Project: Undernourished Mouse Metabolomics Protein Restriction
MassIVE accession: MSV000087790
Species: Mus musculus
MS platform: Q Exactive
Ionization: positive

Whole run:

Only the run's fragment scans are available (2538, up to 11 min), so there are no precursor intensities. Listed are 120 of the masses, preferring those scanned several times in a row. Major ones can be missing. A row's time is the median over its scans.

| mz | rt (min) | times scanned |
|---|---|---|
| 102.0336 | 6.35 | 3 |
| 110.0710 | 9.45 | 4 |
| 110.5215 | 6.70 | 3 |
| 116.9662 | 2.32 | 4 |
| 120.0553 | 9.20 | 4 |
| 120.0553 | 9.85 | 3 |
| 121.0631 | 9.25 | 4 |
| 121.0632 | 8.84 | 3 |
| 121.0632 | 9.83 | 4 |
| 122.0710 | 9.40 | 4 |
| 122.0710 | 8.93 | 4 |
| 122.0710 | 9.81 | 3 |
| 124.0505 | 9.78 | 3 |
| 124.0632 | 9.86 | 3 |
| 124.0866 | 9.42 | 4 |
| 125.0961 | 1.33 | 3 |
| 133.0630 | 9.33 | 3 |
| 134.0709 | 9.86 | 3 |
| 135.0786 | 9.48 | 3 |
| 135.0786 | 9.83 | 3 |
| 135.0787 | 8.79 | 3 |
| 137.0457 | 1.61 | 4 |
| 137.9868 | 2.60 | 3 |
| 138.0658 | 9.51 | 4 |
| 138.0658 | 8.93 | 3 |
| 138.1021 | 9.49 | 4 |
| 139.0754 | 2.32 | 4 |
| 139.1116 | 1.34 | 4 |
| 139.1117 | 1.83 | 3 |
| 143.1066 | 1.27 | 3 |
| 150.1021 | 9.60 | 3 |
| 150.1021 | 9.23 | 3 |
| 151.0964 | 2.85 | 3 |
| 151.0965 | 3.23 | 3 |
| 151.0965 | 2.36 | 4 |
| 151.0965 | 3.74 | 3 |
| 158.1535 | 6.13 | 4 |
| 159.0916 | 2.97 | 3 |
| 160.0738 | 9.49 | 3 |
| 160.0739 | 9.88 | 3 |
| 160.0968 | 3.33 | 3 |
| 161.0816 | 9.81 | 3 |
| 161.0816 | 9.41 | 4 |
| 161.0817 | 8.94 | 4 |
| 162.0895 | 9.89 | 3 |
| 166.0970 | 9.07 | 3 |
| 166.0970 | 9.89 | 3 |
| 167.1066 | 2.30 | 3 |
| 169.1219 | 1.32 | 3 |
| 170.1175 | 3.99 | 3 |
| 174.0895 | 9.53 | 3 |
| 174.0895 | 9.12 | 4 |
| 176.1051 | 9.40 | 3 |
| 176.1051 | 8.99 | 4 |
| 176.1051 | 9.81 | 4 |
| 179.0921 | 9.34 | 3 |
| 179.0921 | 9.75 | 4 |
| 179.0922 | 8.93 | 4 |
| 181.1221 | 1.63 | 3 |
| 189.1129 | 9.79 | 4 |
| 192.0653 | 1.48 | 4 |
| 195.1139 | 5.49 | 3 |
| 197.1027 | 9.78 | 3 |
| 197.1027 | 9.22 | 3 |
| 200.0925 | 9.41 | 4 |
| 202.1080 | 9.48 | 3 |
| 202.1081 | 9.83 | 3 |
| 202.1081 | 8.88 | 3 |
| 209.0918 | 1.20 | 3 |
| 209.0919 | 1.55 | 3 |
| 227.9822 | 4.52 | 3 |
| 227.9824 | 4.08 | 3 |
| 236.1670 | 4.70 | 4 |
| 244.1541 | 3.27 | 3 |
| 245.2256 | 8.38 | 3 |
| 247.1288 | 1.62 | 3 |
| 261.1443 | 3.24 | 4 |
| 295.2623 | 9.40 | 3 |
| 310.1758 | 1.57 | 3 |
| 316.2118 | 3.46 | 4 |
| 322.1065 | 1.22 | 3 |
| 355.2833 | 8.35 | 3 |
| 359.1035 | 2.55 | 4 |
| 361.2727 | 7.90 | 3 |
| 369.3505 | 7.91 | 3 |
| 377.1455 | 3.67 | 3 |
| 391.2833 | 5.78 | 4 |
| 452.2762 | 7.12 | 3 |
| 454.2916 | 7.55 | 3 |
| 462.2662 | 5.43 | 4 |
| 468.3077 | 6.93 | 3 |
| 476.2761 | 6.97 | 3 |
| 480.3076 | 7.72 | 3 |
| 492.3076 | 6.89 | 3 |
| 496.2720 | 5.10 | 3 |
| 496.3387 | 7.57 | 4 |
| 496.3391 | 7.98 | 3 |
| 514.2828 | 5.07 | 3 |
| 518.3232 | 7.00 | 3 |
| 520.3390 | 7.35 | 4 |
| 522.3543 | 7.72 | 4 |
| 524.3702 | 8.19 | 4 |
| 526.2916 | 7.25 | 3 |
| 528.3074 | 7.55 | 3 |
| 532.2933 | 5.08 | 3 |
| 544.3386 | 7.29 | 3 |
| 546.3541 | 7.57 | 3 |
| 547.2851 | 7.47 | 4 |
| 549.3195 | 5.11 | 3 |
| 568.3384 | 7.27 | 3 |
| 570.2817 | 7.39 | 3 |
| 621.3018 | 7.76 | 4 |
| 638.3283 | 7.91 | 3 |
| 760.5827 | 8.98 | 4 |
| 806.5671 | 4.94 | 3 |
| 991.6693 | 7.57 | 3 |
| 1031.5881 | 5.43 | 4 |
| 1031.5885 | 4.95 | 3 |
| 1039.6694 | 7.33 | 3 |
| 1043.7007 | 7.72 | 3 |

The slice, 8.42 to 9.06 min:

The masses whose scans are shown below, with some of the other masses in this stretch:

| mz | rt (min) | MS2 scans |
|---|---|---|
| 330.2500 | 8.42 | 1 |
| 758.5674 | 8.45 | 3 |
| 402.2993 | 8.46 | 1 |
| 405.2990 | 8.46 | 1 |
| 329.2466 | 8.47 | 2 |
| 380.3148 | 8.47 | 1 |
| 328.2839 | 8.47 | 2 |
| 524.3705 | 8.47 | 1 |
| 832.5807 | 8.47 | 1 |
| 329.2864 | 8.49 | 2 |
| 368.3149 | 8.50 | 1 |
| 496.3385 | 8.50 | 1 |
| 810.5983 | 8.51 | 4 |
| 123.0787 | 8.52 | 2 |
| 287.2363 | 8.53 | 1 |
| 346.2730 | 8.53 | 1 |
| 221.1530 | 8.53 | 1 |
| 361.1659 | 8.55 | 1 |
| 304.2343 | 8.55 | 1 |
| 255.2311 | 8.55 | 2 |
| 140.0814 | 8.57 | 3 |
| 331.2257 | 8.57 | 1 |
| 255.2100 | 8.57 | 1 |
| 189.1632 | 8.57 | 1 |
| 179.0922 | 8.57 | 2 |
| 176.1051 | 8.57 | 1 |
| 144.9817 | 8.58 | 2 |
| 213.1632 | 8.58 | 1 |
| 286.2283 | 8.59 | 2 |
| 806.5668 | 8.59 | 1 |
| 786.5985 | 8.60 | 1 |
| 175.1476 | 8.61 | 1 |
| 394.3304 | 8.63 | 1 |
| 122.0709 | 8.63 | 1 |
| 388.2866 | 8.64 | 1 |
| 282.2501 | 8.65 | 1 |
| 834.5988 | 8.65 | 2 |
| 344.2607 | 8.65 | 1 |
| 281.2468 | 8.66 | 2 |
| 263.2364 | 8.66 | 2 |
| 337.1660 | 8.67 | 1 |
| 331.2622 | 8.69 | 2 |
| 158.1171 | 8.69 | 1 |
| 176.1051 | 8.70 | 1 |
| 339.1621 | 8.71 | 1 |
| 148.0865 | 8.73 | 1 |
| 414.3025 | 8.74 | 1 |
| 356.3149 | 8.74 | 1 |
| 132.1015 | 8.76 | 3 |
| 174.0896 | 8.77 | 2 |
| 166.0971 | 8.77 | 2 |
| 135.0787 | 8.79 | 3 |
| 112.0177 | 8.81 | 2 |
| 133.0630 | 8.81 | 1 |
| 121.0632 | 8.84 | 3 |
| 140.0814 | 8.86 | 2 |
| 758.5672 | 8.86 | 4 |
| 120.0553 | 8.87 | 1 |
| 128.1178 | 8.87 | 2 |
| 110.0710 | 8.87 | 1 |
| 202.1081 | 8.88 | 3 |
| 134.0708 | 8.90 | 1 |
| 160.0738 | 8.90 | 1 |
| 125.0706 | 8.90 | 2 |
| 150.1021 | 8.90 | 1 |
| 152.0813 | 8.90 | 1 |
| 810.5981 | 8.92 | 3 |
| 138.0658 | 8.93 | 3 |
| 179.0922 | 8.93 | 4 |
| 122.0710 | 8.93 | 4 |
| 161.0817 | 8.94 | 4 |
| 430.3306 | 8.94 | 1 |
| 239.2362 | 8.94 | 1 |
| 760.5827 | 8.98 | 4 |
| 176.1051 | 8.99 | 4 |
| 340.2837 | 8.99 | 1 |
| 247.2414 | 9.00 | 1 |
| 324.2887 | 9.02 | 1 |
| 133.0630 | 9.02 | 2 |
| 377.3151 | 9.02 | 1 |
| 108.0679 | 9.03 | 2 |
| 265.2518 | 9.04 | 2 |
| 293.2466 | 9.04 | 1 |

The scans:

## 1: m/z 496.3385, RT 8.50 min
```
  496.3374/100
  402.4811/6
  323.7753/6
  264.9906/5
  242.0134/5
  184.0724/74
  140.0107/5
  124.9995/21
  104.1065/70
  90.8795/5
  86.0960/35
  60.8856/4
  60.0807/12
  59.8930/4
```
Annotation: Level 3: LPC 16:0 | C24H50NO7P | [M+H]+.
Peak assignments:
m/z 496.3374 precursor
m/z 184.0724 C5H15NO4P+
m/z 140.0107 C2H7NO4P+
m/z 124.9995 C2H6O4P+
m/z 104.1065 C5H14NO+
m/z 86.0960 C5H12N+
m/z 60.0807 C3H10N+

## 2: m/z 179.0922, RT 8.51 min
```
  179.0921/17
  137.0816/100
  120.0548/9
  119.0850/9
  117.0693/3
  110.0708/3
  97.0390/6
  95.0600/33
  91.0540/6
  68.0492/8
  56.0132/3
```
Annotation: Composition C8H11N4O+; not identified further. Estimated probability 1.00.
Peak assignments:
m/z 179.0921 precursor
m/z 137.0816 C6H9N4+
m/z 120.0548 C6H6N3+
m/z 97.0390 C4H5N2O+
m/z 95.0600 C5H7N2+
m/z 68.0492 C4H6N+

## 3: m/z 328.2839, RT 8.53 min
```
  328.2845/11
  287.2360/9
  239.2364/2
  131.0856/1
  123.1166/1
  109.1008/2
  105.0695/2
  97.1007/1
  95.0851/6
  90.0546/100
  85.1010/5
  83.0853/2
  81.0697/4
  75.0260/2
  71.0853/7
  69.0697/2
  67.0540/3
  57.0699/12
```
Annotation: Putatively Ala-C16:0 (C19H37NO3, [M+H]+): C(=O)(CCCCCCCCCCCCCCC)NC(C)C(=O)O Branching and double-bond position are not determined by this spectrum.
Peak assignments:
m/z 328.2845 precursor
m/z 123.1166 C9H15+
m/z 109.1008 C8H13+
m/z 97.1007 C7H13+
m/z 95.0851 C7H11+
m/z 90.0546 C3H8NO2+
m/z 85.1010 C6H13+
m/z 83.0853 C6H11+
m/z 81.0697 C6H9+
m/z 71.0853 C5H11+
m/z 69.0697 C5H9+
m/z 67.0540 C5H7+
m/z 57.0699 C4H9+

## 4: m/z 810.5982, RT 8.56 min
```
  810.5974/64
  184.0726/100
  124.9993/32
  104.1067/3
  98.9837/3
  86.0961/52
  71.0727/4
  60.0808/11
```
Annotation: Fragments are those of a phosphatidylcholine. Mass fits PC 38:4, C46H84NO8P, as [M+H]+.
Peak assignments:
m/z 810.5974 precursor
m/z 184.0726 C5H15NO4P+
m/z 124.9993 C2H6O4P+
m/z 86.0961 C5H12N+
m/z 60.0808 C3H10N+

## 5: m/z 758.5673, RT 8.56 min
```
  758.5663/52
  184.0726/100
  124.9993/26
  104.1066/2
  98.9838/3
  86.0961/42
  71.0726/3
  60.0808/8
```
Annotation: Level 3: PC 34:2 | C42H80NO8P | [M+H]+.
Peak assignments:
m/z 758.5663 precursor
m/z 184.0726 C5H15NO4P+
m/z 124.9993 C2H6O4P+
m/z 86.0961 C5H12N+
m/z 60.0808 C3H10N+

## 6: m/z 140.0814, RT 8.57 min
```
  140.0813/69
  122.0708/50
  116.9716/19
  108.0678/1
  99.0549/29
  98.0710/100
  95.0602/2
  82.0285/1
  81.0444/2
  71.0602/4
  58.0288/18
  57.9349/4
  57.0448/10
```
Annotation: Likely formula C6H9N3O ([M+H]+, ion C6H10N3O+). Estimated probability 0.83.
Peak assignments:
m/z 140.0813 precursor
m/z 122.0708 C6H8N3+
m/z 99.0549 C4H7N2O+
m/z 98.0710 C4H8N3+
m/z 58.0288 C2H4NO+
m/z 57.0448 C2H5N2+

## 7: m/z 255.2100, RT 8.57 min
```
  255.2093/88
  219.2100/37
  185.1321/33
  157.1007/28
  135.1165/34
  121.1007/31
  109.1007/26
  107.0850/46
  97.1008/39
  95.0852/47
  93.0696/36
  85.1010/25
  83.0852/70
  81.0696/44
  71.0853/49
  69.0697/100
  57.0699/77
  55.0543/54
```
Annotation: Best ion formula, uncertain: C19H27+. Estimated probability 0.69.
Peak assignments:
m/z 255.2093 precursor
m/z 185.1321 C14H17+
m/z 157.1007 C12H13+
m/z 135.1165 C10H15+
m/z 121.1007 C9H13+
m/z 109.1007 C8H13+
m/z 107.0850 C8H11+
m/z 97.1008 C7H13+
m/z 95.0852 C7H11+
m/z 93.0696 C7H9+
m/z 85.1010 C6H13+
m/z 83.0852 C6H11+
m/z 81.0696 C6H9+
m/z 71.0853 C5H11+
m/z 69.0697 C5H9+
m/z 57.0699 C4H9+
m/z 55.0543 C4H7+

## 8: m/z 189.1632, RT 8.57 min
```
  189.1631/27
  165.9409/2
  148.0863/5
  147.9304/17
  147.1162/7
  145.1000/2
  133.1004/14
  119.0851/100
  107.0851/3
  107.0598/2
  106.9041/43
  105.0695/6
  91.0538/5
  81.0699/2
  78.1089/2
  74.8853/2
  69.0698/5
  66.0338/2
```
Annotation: Composition C14H21+; not identified further. Estimated probability 1.00.
Peak assignments:
m/z 189.1631 precursor
m/z 147.1162 C11H15+
m/z 133.1004 C10H13+
m/z 119.0851 C9H11+
m/z 105.0695 C8H9+
m/z 91.0538 C7H7+
m/z 69.0698 C5H9+

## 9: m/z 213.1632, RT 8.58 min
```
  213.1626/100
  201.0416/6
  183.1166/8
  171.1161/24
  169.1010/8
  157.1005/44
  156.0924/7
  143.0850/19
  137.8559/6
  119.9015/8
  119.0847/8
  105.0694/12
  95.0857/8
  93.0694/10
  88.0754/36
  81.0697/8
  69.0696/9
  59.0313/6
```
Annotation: Composition C16H21+; not identified further. Estimated probability 0.97.
Peak assignments:
m/z 213.1626 precursor
m/z 183.1166 C14H15+
m/z 171.1161 C13H15+
m/z 169.1010 C13H13+
m/z 157.1005 C12H13+
m/z 156.0924 C12H12+•
m/z 143.0850 C11H11+
m/z 119.0847 C9H11+
m/z 105.0694 C8H9+
m/z 95.0857 C7H11+
m/z 93.0694 C7H9+
m/z 81.0697 C6H9+
m/z 69.0696 C5H9+

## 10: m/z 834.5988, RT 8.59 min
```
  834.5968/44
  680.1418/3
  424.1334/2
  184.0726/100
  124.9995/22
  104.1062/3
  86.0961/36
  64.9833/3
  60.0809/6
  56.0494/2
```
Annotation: [M+H]+ of PC 40:6, C48H84NO8P (rule-based lipid annotation).
Peak assignments:
m/z 834.5968 precursor
m/z 184.0726 C5H15NO4P+
m/z 124.9995 C2H6O4P+
m/z 86.0961 C5H12N+
m/z 60.0809 C3H10N+

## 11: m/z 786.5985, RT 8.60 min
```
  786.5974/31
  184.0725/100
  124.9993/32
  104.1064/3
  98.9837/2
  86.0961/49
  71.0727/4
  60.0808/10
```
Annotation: Lipid: PC 36:2 (C44H84NO8P, [M+H]+).
Peak assignments:
m/z 786.5974 precursor
m/z 184.0725 C5H15NO4P+
m/z 124.9993 C2H6O4P+
m/z 86.0961 C5H12N+
m/z 60.0808 C3H10N+

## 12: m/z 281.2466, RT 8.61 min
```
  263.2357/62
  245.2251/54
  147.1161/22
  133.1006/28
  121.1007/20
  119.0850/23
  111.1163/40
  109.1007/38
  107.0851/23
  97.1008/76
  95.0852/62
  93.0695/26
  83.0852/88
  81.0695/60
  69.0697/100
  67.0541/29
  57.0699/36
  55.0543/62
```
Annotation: Composition C18H33O2+; not identified further. Estimated probability 1.00. Class: Fatty Acyls.
Peak assignments:
m/z 263.2357 C18H31O+
m/z 245.2251 C18H29+
m/z 147.1161 C11H15+
m/z 133.1006 C10H13+
m/z 121.1007 C9H13+
m/z 119.0850 C9H11+
m/z 111.1163 C8H15+
m/z 109.1007 C8H13+
m/z 107.0851 C8H11+
m/z 97.1008 C7H13+
m/z 95.0852 C7H11+
m/z 93.0695 C7H9+
m/z 83.0852 C6H11+
m/z 81.0695 C6H9+
m/z 69.0697 C5H9+
m/z 67.0541 C5H7+
m/z 57.0699 C4H9+
m/z 55.0543 C4H7+

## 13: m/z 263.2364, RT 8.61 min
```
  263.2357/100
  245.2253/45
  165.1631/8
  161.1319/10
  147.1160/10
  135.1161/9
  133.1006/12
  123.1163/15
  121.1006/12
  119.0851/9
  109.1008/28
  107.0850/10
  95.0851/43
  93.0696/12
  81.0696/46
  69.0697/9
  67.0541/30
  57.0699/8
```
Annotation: Composition C18H31O+; not identified further. Estimated probability 1.00. Class: Fatty Acyls.
Peak assignments:
m/z 263.2357 precursor
m/z 245.2253 C18H29+
m/z 165.1631 C12H21+
m/z 161.1319 C12H17+
m/z 147.1160 C11H15+
m/z 135.1161 C10H15+
m/z 133.1006 C10H13+
m/z 123.1163 C9H15+
m/z 121.1006 C9H13+
m/z 119.0851 C9H11+
m/z 109.1008 C8H13+
m/z 107.0850 C8H11+
m/z 95.0851 C7H11+
m/z 93.0696 C7H9+
m/z 81.0696 C6H9+
m/z 69.0697 C5H9+
m/z 67.0541 C5H7+
m/z 57.0699 C4H9+

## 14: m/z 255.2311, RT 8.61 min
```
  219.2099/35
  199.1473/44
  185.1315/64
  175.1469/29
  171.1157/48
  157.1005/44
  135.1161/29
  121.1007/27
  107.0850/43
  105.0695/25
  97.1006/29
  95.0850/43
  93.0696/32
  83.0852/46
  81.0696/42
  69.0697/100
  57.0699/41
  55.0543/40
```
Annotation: Composition C16H31O2+; not identified further. Estimated probability 0.95.
Peak assignments:
m/z 219.2099 C16H27+
m/z 175.1469 C13H19+
m/z 135.1161 C10H15+
m/z 121.1007 C9H13+
m/z 107.0850 C8H11+
m/z 105.0695 C8H9+
m/z 97.1006 C7H13+
m/z 95.0850 C7H11+
m/z 93.0696 C7H9+
m/z 83.0852 C6H11+
m/z 81.0696 C6H9+
m/z 69.0697 C5H9+
m/z 57.0699 C4H9+
m/z 55.0543 C4H7+

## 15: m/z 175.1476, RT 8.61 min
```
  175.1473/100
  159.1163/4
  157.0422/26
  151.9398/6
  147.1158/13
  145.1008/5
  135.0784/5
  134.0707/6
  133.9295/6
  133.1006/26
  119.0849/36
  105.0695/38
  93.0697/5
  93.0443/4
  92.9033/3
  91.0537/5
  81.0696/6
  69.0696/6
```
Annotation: Composition C13H19+; not identified further. Estimated probability 1.00.
Peak assignments:
m/z 175.1473 precursor
m/z 159.1163 C12H15+
m/z 147.1158 C11H15+
m/z 145.1008 C11H13+
m/z 133.1006 C10H13+
m/z 119.0849 C9H11+
m/z 105.0695 C8H9+
m/z 93.0697 C7H9+
m/z 91.0537 C7H7+
m/z 81.0696 C6H9+
m/z 69.0696 C5H9+
Candidates for C13H20O [M+H-H2O]+, with the chance of each:
2,5,5-trimethyl-1,3,6,7-tetrahydronaphthalen-2-ol, CC1(O)CC=C2C(=CCCC2(C)C)C1: 0.11
C=C(C)C1CC=C(C)C(O)(C=CC)C1: 0.05
something else: 0.84

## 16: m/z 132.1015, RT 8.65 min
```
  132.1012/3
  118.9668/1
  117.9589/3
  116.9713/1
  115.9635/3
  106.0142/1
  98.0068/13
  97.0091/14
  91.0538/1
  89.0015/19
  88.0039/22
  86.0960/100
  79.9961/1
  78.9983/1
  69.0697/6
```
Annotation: Composition C6H14NO2+; not identified further. Estimated probability 1.00. Class: Carboxylic acids and derivatives. Possibly formed in the source.
Peak assignments:
m/z 132.1012 precursor
m/z 86.0960 C5H12N+
m/z 69.0697 C5H9+

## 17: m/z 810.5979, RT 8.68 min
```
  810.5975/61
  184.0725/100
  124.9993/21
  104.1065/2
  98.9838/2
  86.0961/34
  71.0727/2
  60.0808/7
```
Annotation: [M+H]+ of PC 38:4, C46H84NO8P (rule-based lipid annotation).
Peak assignments:
m/z 810.5975 precursor
m/z 184.0725 C5H15NO4P+
m/z 124.9993 C2H6O4P+
m/z 86.0961 C5H12N+
m/z 60.0808 C3H10N+

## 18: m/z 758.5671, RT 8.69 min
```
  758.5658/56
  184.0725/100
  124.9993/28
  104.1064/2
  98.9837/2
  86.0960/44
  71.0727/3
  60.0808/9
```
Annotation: PC 34:2, C42H80NO8P, [M+H]+; phosphatidylcholine by its class-specific fragments.
Peak assignments:
m/z 758.5658 precursor
m/z 184.0725 C5H15NO4P+
m/z 124.9993 C2H6O4P+
m/z 86.0960 C5H12N+
m/z 60.0808 C3H10N+

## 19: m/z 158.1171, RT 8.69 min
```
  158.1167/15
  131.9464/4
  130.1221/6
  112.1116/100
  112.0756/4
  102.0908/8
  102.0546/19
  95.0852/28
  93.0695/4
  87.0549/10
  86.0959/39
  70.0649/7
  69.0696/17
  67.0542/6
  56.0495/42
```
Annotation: Likely formula C8H15NO2 ([M+H]+, ion C8H16NO2+). Estimated probability 0.86.
Peak assignments:
m/z 158.1167 precursor
m/z 130.1221 C7H16NO+
m/z 112.1116 C7H14N+
m/z 112.0756 C6H10NO+
m/z 102.0908 C5H12NO+
m/z 102.0546 C4H8NO2+
m/z 95.0852 C7H11+
m/z 86.0959 C5H12N+
m/z 70.0649 C4H8N+
m/z 69.0696 C5H9+
m/z 67.0542 C5H7+
m/z 56.0495 C3H6N+
Candidates for C8H15NO2 [M+H]+, with the chance of each:
2-(ethenylamino)-4-methylpentanoic acid, C=CNC(CC(C)C)C(=O)O: 0.13
2-methyl-4-(2-methylpropyl)-1,3-oxazolidin-5-one, CC(C)CC1NC(C)OC1=O: 0.04
something else: 0.83

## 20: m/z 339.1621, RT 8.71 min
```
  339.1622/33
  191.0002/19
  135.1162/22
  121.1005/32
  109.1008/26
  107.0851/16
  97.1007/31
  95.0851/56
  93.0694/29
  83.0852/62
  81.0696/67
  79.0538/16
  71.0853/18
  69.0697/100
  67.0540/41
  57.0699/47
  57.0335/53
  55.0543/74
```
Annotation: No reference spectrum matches. Tentative formulas, best first: C18H27O4S+ 0.57. Assuming C18H27O4S+: assigned ions: 135.1162 C10H15+, 121.1005 C9H13+, 109.1008 C8H13+, 107.0851 C8H11+, 97.1007 C7H13+, 95.0851 C7H11+, 93.0694 C7H9+, 83.0852 C6H11+, 81.0696 C6H9+, 79.0538 C6H7+, 71.0853 C5H11+, 69.0697 C5H9+, 67.0540 C5H7+, 57.0699 C4H9+, 57.0335 C3H5O+, 55.0543 C4H7+.

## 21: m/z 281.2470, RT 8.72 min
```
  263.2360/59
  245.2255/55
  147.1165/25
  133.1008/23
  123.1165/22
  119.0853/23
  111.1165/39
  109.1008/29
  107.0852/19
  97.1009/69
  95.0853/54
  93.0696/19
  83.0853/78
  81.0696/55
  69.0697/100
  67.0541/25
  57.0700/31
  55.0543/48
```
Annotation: Composition C18H33O2+; not identified further. Estimated probability 1.00. Class: Fatty Acyls.
Peak assignments:
m/z 263.2360 C18H31O+
m/z 245.2255 C18H29+
m/z 147.1165 C11H15+
m/z 133.1008 C10H13+
m/z 123.1165 C9H15+
m/z 119.0853 C9H11+
m/z 111.1165 C8H15+
m/z 109.1008 C8H13+
m/z 107.0852 C8H11+
m/z 97.1009 C7H13+
m/z 95.0853 C7H11+
m/z 93.0696 C7H9+
m/z 83.0853 C6H11+
m/z 81.0696 C6H9+
m/z 69.0697 C5H9+
m/z 67.0541 C5H7+
m/z 57.0700 C4H9+
m/z 55.0543 C4H7+

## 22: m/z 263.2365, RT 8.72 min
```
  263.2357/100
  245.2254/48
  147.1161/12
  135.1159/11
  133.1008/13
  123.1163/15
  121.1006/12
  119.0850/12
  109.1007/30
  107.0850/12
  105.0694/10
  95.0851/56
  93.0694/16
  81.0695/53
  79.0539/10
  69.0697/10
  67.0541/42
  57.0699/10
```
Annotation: Composition C18H31O+; not identified further. Estimated probability 1.00.
Peak assignments:
m/z 263.2357 precursor
m/z 245.2254 C18H29+
m/z 147.1161 C11H15+
m/z 135.1159 C10H15+
m/z 133.1008 C10H13+
m/z 123.1163 C9H15+
m/z 121.1006 C9H13+
m/z 119.0850 C9H11+
m/z 109.1007 C8H13+
m/z 107.0850 C8H11+
m/z 105.0694 C8H9+
m/z 95.0851 C7H11+
m/z 93.0694 C7H9+
m/z 81.0695 C6H9+
m/z 79.0539 C6H7+
m/z 69.0697 C5H9+
m/z 67.0541 C5H7+
m/z 57.0699 C4H9+

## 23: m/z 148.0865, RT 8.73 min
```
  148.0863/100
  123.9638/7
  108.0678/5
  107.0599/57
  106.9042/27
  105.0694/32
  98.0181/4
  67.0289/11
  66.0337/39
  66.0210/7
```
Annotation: Composition C8H10N3+; not identified further. Estimated probability 1.00.
Peak assignments:
m/z 148.0863 precursor
m/z 107.0599 C6H7N2+
m/z 67.0289 C3H3N2+
m/z 66.0337 C4H4N+
m/z 66.0210 C3H2N2+•

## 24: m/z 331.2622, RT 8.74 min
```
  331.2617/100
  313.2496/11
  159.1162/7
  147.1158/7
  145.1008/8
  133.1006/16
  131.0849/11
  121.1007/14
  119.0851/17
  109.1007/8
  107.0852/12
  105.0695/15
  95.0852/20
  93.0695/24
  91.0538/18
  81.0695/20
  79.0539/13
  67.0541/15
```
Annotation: Composition C22H35O2+; not identified further. Estimated probability 1.00. Class: Fatty Acyls.
Peak assignments:
m/z 331.2617 precursor
m/z 159.1162 C12H15+
m/z 147.1158 C11H15+
m/z 145.1008 C11H13+
m/z 133.1006 C10H13+
m/z 131.0849 C10H11+
m/z 121.1007 C9H13+
m/z 119.0851 C9H11+
m/z 109.1007 C8H13+
m/z 107.0852 C8H11+
m/z 105.0695 C8H9+
m/z 95.0852 C7H11+
m/z 93.0695 C7H9+
m/z 91.0538 C7H7+
m/z 81.0695 C6H9+
m/z 79.0539 C6H7+
m/z 67.0541 C5H7+

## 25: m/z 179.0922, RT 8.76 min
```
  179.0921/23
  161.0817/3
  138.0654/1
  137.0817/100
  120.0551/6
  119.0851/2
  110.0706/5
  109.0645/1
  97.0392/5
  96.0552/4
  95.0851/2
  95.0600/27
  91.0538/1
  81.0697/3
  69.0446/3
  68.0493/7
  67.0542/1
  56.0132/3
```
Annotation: Composition C8H11N4O+; not identified further. Estimated probability 1.00.
Peak assignments:
m/z 179.0921 precursor
m/z 137.0817 C6H9N4+
m/z 120.0551 C6H6N3+
m/z 110.0706 C5H8N3+
m/z 97.0392 C4H5N2O+
m/z 96.0552 C4H6N3+
m/z 95.0600 C5H7N2+
m/z 68.0493 C4H6N+

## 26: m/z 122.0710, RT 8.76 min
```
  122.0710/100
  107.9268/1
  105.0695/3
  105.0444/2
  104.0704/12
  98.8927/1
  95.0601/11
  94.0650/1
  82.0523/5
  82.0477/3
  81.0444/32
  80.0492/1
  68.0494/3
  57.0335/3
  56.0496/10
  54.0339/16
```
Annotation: Composition C6H8N3+; not identified further. Estimated probability 1.00.
Peak assignments:
m/z 122.0710 precursor
m/z 105.0444 C6H5N2+
m/z 95.0601 C5H7N2+
m/z 81.0444 C4H5N2+
m/z 80.0492 C5H6N+
m/z 68.0494 C4H6N+
m/z 56.0496 C3H6N+
m/z 54.0339 C3H4N+

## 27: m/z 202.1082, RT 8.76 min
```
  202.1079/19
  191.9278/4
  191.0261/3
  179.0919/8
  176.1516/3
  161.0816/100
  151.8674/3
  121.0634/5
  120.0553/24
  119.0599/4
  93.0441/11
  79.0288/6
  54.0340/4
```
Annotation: Composition C10H12N5+; not identified further. Estimated probability 0.99.
Peak assignments:
m/z 202.1079 precursor
m/z 161.0816 C8H9N4+
m/z 120.0553 C6H6N3+
m/z 93.0441 C5H5N2+
m/z 79.0288 C4H3N2+

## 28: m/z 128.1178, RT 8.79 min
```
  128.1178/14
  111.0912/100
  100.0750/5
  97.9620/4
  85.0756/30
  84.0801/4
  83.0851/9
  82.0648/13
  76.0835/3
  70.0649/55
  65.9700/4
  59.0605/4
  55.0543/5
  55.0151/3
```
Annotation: Likely formula C6H13N3 ([M+H]+, ion C6H14N3+). Estimated probability 0.90.
Peak assignments:
m/z 128.1178 precursor
m/z 111.0912 C6H11N2+
m/z 85.0756 C4H9N2+
m/z 84.0801 C5H10N+
m/z 82.0648 C5H8N+
m/z 70.0649 C4H8N+
m/z 55.0543 C4H7+
Candidates for C6H13N3 [M+H]+, with the chance of each:
2-(2-methyl-4,5-dihydroimidazol-1-yl)ethanamine, CC1=NCCN1CCN: 0.23
(2-methyl-1,4,5,6-tetrahydropyrimidin-6-yl)methanamine, CC1=NCCC(CN)N1: 0.06
2,6-dimethyl-1,4,5,6-tetrahydropyrimidin-4-amine, CC1=NC(N)CC(C)N1: 0.04
something else: 0.67

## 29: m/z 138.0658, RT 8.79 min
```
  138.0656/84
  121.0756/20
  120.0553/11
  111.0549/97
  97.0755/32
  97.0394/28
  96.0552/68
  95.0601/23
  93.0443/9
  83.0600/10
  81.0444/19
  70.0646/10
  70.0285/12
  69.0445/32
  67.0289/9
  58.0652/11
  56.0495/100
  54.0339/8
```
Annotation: Composition C6H8N3O+; not identified further. Estimated probability 1.00.
Peak assignments:
m/z 138.0656 precursor
m/z 120.0553 C6H6N3+
m/z 111.0549 C5H7N2O+
m/z 97.0394 C4H5N2O+
m/z 96.0552 C4H6N3+
m/z 95.0601 C5H7N2+
m/z 93.0443 C5H5N2+
m/z 83.0600 C4H7N2+
m/z 81.0444 C4H5N2+
m/z 70.0646 C4H8N+
m/z 70.0285 C3H4NO+
m/z 69.0445 C3H5N2+
m/z 67.0289 C3H3N2+
m/z 56.0495 C3H6N+
m/z 54.0339 C3H4N+

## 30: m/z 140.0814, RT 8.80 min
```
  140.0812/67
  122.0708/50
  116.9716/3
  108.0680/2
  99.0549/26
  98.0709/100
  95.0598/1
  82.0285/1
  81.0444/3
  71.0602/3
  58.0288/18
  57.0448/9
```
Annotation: Likely formula C6H9N3O ([M+H]+, ion C6H10N3O+). Estimated probability 0.99. Class: Organonitrogen compounds.
Peak assignments:
m/z 140.0812 precursor
m/z 122.0708 C6H8N3+
m/z 99.0549 C4H7N2O+
m/z 98.0709 C4H8N3+
m/z 58.0288 C2H4NO+
m/z 57.0448 C2H5N2+
Candidates for C6H9N3O [M+H]+, with the chance of each:
N-(1-methylpyrazol-4-yl)acetamide, CC(=O)Nc1cnn(C)c1: 0.07
N-(2-methyl-1H-imidazol-5-yl)acetamide, CC(=O)Nc1cnc(C)[nH]1: 0.06
something else: 0.87

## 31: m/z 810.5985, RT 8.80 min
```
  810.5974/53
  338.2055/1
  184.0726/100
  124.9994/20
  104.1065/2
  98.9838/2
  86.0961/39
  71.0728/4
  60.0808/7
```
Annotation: [M+H]+ of PC 38:4, C46H84NO8P (rule-based lipid annotation). Only the total of carbons and double bonds is known.
Peak assignments:
m/z 810.5974 precursor
m/z 184.0726 C5H15NO4P+
m/z 124.9994 C2H6O4P+
m/z 86.0961 C5H12N+
m/z 60.0808 C3H10N+

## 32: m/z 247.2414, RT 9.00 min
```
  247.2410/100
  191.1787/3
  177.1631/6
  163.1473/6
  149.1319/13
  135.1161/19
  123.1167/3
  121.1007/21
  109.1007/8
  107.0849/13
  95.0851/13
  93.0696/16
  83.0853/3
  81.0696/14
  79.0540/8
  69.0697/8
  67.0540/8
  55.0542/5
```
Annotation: Composition C18H31+; not identified further. Estimated probability 1.00.
Peak assignments:
m/z 247.2410 precursor
m/z 191.1787 C14H23+
m/z 177.1631 C13H21+
m/z 163.1473 C12H19+
m/z 149.1319 C11H17+
m/z 135.1161 C10H15+
m/z 123.1167 C9H15+
m/z 121.1007 C9H13+
m/z 109.1007 C8H13+
m/z 107.0849 C8H11+
m/z 95.0851 C7H11+
m/z 93.0696 C7H9+
m/z 83.0853 C6H11+
m/z 81.0696 C6H9+
m/z 79.0540 C6H7+
m/z 69.0697 C5H9+
m/z 67.0540 C5H7+
m/z 55.0542 C4H7+

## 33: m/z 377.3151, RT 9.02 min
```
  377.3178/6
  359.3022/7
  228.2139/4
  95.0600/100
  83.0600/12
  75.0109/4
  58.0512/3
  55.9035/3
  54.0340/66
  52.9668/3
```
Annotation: Composition C23H41N2O2+; not identified further. Estimated probability 0.94.
Peak assignments:
m/z 377.3178 precursor
m/z 95.0600 C5H7N2+
m/z 83.0600 C4H7N2+
m/z 54.0340 C3H4N+
Candidates for C23H40N2O2 [M+H]+, with the chance of each:
12-hydroxy-N-pyridin-4-yloctadecanamide, CCCCCCC(O)CCCCCCCCCCC(=O)Nc1ccncc1: 0.42
something else: 0.58

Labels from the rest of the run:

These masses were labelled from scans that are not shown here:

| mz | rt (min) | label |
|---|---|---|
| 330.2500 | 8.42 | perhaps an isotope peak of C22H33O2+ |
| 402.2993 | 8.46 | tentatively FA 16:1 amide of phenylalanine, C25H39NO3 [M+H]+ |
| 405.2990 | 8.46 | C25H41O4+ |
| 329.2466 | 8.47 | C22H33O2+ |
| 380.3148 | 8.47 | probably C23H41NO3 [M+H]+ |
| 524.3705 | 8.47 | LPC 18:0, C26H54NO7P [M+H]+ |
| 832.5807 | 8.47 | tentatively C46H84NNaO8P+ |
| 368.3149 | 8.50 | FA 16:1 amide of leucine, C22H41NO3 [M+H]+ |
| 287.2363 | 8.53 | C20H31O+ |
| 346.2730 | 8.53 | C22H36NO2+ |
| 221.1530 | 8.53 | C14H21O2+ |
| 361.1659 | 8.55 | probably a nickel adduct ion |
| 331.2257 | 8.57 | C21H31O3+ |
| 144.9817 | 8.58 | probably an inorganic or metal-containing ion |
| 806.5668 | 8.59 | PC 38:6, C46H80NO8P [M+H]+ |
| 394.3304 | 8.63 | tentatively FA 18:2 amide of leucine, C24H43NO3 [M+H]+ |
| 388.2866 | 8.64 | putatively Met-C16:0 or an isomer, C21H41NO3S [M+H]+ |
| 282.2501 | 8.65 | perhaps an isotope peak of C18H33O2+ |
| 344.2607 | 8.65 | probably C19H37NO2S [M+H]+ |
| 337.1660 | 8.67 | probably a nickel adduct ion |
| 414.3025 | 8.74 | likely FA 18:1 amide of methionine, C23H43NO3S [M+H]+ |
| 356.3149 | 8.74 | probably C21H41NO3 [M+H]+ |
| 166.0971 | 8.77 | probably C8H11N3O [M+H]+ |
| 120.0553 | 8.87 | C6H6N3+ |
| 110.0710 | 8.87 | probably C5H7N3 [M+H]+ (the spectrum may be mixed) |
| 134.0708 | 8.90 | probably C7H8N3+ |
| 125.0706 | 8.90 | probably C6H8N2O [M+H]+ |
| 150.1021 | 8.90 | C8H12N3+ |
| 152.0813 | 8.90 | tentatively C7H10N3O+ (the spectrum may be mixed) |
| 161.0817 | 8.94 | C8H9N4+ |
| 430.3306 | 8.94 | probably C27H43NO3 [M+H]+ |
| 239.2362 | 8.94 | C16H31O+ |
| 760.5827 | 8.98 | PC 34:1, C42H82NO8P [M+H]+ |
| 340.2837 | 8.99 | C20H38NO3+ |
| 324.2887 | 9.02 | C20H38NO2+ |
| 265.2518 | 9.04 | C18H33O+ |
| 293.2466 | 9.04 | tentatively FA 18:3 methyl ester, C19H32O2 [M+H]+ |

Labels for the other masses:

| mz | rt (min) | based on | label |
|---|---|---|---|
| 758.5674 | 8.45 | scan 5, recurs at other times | PC 34:2, C42H80NO8P [M+H]+ (perhaps background, or a peak's tail) |
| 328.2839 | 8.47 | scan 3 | putatively Ala-C16:0 or an isomer, C19H37NO3 [M+H]+ |
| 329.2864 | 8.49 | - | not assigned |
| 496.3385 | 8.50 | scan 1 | LPC 16:0, C24H50NO7P [M+H]+ |
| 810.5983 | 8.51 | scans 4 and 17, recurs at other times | PC 38:4, C46H84NO8P [M+H]+ (perhaps background, or a peak's tail) |
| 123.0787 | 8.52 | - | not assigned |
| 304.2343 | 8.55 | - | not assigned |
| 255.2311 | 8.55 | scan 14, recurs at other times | C16H31O2+ (perhaps background, or a peak's tail) |
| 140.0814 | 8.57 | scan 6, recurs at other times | probably C6H9N3O [M+H]+ (perhaps background, or a peak's tail) |
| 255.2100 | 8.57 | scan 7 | tentatively C19H27+ |
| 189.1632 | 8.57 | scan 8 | C14H21+ |
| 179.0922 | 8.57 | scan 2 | C8H11N4O+ |
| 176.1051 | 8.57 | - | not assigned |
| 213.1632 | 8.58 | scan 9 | C16H21+ |
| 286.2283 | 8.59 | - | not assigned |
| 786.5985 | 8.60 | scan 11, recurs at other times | PC 36:2, C44H84NO8P [M+H]+ (perhaps background, or a peak's tail) |
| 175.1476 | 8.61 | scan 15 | C13H19+ |
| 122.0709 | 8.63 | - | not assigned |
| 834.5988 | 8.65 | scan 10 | PC 40:6, C48H84NO8P [M+H]+ |
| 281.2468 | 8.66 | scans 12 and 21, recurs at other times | C18H33O2+ (perhaps background, or a peak's tail) |
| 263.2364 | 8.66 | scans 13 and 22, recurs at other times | C18H31O+ (perhaps background, or a peak's tail) |
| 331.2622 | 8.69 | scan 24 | C22H35O2+ |
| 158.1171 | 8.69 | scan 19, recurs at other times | probably C8H15NO2 [M+H]+ (perhaps background, or a peak's tail) |
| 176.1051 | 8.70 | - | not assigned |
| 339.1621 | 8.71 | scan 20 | not assigned |
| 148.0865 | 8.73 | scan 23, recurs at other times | C8H10N3+ (perhaps background, or a peak's tail) |
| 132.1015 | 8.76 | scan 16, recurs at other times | C6H14NO2+ (perhaps background, or a peak's tail) |
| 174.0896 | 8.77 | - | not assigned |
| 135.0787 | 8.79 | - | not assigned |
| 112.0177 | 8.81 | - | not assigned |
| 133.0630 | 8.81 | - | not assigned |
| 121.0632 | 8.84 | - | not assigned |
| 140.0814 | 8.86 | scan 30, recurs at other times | probably C6H9N3O [M+H]+ (perhaps background, or a peak's tail) |
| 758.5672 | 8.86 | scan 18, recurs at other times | PC 34:2, C42H80NO8P [M+H]+ (perhaps background, or a peak's tail) |
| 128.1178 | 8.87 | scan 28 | probably C6H13N3 [M+H]+ |
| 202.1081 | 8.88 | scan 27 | C10H12N5+ |
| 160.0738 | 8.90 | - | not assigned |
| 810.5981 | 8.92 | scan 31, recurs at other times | PC 38:4, C46H84NO8P [M+H]+ (perhaps background, or a peak's tail) |
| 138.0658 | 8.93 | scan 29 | C6H8N3O+ |
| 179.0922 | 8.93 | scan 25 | C8H11N4O+ |
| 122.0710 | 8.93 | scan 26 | C6H8N3+ |
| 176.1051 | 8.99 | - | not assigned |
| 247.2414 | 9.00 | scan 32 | C18H31+ |
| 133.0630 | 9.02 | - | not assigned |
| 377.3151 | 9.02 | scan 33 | C23H41N2O2+ |
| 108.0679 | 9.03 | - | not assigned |